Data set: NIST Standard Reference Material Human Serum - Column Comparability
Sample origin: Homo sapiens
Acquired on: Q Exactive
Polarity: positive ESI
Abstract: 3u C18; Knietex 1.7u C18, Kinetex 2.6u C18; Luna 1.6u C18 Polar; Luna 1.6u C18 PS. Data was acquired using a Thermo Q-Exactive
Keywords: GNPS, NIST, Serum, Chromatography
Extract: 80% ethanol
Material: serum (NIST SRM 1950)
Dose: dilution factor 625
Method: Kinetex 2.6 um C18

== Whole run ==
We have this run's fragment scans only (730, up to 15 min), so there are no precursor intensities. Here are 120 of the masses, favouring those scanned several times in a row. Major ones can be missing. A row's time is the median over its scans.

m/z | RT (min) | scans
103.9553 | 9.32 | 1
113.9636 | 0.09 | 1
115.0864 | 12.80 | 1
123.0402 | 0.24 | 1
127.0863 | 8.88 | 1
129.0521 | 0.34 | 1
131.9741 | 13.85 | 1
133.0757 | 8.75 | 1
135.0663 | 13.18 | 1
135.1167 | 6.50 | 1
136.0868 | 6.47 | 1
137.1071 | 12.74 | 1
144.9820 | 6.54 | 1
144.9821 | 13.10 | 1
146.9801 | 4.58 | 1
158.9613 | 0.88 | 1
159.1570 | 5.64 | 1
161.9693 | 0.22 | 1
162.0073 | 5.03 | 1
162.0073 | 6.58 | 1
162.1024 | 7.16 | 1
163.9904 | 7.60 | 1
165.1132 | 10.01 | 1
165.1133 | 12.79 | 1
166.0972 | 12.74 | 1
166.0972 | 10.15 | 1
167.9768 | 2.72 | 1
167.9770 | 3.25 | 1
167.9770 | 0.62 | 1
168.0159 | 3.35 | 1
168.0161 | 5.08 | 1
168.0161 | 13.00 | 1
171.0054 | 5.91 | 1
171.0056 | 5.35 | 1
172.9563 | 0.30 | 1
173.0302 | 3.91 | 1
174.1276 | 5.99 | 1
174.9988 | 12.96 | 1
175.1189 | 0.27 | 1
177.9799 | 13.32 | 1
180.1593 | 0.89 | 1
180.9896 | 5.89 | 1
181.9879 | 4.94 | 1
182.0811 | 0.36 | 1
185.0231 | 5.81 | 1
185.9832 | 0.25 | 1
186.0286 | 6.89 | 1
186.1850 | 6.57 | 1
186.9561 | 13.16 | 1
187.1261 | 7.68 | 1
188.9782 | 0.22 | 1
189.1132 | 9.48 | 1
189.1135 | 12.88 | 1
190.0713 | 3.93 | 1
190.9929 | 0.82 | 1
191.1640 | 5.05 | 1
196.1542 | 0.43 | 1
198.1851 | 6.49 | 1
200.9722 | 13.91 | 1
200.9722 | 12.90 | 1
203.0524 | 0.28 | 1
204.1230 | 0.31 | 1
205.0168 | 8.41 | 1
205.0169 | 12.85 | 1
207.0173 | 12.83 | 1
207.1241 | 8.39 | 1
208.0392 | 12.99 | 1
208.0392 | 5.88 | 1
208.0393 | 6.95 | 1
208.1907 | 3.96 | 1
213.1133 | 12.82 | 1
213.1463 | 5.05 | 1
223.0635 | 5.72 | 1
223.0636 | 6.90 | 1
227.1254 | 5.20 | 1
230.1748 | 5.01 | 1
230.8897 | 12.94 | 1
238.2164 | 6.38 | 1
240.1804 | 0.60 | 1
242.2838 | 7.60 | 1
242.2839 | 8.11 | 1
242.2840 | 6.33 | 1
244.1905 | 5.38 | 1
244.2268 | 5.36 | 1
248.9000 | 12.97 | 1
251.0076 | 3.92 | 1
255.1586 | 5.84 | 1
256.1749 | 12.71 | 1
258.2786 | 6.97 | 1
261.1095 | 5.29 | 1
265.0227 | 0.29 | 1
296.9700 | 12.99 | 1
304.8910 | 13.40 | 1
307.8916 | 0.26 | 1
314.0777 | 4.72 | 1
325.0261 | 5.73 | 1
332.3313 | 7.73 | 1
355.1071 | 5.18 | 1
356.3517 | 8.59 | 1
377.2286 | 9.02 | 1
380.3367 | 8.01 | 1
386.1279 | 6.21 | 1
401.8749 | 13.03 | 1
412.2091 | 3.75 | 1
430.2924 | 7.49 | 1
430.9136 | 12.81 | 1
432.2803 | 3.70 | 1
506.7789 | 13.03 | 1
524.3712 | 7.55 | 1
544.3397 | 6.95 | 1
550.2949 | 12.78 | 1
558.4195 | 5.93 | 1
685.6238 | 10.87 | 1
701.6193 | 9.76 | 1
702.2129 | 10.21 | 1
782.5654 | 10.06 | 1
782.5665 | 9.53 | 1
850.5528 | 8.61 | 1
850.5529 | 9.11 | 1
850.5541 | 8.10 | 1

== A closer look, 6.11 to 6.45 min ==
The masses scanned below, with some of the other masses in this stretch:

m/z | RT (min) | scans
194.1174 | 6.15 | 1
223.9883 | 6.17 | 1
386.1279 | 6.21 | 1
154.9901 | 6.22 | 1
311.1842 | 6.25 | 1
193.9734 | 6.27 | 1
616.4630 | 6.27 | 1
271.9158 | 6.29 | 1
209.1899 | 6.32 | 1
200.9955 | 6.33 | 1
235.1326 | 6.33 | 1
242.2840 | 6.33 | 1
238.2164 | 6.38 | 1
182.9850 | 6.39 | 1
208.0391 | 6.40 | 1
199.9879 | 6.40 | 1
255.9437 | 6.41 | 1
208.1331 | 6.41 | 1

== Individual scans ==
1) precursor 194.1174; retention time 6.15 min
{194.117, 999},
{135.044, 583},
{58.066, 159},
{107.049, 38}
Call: Ion C11H16NO2+, likely [M]+ of C11H16NO2; structure open.
Possible structures for C11H16NO2 [M]+ (probability): (4-carboxyphenyl)methyl-trimethylazanium, C[N+](C)(C)Cc1ccc(C(=O)O)cc1, p=56%; (3-carboxyphenyl)methyl-trimethylazanium, C[N+](C)(C)Cc1cccc(C(=O)O)c1, p=6%; not listed, p=38%
Peaks: 58.066 C3H8N+; 107.049 C7H7O+ loss of C4H9NO; 135.044 C8H7O2+ loss of C3H9N; 194.117 C11H16NO2+ precursor

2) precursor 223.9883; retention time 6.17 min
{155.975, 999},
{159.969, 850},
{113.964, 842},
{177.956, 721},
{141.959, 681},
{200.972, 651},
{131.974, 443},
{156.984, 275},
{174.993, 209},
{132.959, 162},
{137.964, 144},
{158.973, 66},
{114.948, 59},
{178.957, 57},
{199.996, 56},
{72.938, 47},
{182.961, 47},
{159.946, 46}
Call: Reads as inorganic or metal-containing ion.

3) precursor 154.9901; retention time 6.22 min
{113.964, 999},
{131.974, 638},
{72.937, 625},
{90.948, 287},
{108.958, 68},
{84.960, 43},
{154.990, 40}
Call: Reads as inorganic or metal-containing ion.

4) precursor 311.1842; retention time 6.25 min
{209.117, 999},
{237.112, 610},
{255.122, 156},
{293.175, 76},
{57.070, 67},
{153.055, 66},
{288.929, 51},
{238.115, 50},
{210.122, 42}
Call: Ion C17H27O5+, likely [M+H]+ of C17H26O5; structure open.
Peaks: 57.070 C4H9+; 153.055 C8H9O3+; 209.117 C12H17O3+; 237.112 C13H17O4+ loss of C4H10O; 255.122 C13H19O5+ loss of C4H8; 293.175 C17H25O4+ loss of H2O

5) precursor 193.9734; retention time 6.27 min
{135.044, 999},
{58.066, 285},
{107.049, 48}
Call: Reads as inorganic or metal-containing ion. A better scan would help confirm this.

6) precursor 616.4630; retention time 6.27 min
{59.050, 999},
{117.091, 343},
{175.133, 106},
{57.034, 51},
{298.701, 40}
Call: [M+NH4]+ of C30H62O11, probably PPG (10), CC(O)COC(C)COC(C)COC(C)COC(C)COC(C)COC(C)COC(C)COC(C)COC(C)CO. Likely class: Organooxygen compounds.
Possible structures for C30H62O11 [M+NH4]+ (probability): PPG (10), CC(O)COC(C)COC(C)COC(C)COC(C)COC(C)COC(C)COC(C)COC(C)COC(C)CO, p=81%; CC(O)COC(C)COC(C)COC(C)COC(C)COCC(C)OCC(C)OCC(C)OCC(C)OCC(C)O, p=6%; not listed, p=13%
Peaks: 57.034 C3H5O+; 59.050 C3H7O+; 117.091 C6H13O2+; 175.133 C9H19O3+

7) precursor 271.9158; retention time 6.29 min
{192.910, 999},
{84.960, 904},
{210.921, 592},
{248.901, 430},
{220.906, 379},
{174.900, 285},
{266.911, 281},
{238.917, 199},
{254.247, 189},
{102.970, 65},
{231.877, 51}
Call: Reads as inorganic or metal-containing ion.

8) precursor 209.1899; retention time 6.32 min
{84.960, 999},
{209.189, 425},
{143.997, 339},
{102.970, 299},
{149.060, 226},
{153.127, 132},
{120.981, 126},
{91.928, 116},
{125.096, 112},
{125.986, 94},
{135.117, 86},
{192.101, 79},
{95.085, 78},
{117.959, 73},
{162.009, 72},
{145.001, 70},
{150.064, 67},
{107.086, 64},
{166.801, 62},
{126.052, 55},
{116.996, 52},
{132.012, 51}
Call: Tentative composition C14H25O+. Much of the strong signal is not assigned to this ion.

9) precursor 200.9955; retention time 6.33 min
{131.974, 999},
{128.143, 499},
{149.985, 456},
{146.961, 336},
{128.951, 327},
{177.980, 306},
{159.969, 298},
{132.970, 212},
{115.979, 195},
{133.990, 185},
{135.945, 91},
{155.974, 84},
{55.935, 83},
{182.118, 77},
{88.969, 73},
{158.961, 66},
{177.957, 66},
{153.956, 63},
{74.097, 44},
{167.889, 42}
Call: Reads as inorganic or metal-containing ion.

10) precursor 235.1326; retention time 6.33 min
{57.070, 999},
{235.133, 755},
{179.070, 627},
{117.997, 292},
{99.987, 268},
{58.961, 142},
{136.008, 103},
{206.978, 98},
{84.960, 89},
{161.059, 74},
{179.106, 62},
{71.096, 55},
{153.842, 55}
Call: Ion C14H19O3+, likely [M+H]+ of C14H18O3; structure open.
Peaks: 57.070 C4H9+; 161.059 C10H9O2+ loss of C4H10O; 179.070 C10H11O3+ loss of C4H8; 179.106 C11H15O2+ loss of C3H4O; 235.133 C14H19O3+ precursor

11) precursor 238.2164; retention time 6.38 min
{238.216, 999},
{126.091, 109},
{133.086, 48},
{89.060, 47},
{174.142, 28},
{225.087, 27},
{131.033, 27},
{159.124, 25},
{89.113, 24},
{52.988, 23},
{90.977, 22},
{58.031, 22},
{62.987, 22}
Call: Tentative composition C15H28NO+.

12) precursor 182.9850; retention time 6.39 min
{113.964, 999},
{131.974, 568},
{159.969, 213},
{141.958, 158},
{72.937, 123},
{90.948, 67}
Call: Reads as inorganic or metal-containing ion.

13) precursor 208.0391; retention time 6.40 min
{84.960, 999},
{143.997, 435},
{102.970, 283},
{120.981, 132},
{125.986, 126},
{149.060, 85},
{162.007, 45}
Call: Reads as calcium adduct ion (CaC7H10N3O2+).

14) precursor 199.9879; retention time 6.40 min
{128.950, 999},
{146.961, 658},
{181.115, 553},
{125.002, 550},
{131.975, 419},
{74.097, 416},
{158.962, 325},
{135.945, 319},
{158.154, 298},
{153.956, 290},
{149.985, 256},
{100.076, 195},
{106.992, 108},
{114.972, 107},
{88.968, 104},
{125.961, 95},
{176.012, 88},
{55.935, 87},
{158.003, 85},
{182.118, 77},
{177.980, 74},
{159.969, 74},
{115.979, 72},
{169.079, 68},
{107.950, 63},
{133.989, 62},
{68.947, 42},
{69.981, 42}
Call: Reads as inorganic or metal-containing ion.

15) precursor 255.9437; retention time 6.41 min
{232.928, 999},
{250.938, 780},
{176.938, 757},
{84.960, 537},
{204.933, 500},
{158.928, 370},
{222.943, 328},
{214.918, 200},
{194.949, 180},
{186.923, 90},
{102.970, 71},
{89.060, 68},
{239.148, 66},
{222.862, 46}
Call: Reads as inorganic or metal-containing ion.

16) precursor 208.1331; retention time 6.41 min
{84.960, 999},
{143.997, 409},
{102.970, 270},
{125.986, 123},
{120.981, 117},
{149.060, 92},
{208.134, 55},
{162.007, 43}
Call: Tentative composition C12H18NO2+. Much of the strong signal is not assigned to this ion.

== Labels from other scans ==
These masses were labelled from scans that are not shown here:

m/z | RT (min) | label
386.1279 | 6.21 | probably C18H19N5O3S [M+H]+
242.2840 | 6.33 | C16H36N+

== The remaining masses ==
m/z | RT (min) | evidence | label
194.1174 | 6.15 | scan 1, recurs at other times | probably C11H16NO2 [M]+ (perhaps background, or a peak's tail)
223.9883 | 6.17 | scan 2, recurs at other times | probably an inorganic or metal-containing ion (perhaps background, or a peak's tail)
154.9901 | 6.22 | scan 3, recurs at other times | probably an inorganic or metal-containing ion (perhaps background, or a peak's tail)
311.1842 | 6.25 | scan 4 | probably C17H26O5 [M+H]+
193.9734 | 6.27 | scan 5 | probably an inorganic or metal-containing ion
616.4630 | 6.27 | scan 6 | likely PPG (10), C30H62O11 [M+NH4]+, usually a lab contaminant
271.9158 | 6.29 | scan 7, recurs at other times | probably an inorganic or metal-containing ion (perhaps background, or a peak's tail)
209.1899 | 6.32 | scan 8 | tentatively C14H25O+ (the spectrum may be mixed)
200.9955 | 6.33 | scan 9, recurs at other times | probably an inorganic or metal-containing ion (perhaps background, or a peak's tail)
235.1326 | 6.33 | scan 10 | probably C14H18O3 [M+H]+
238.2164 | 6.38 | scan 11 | tentatively C15H28NO+
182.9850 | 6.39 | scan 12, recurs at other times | probably an inorganic or metal-containing ion (perhaps background, or a peak's tail)
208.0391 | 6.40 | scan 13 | probably a calcium adduct ion
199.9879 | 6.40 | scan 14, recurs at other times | probably an inorganic or metal-containing ion (perhaps background, or a peak's tail)
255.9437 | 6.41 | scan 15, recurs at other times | probably an inorganic or metal-containing ion (perhaps background, or a peak's tail)
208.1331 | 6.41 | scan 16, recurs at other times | tentatively C12H18NO2+ (the spectrum may be mixed) (perhaps background, or a peak's tail)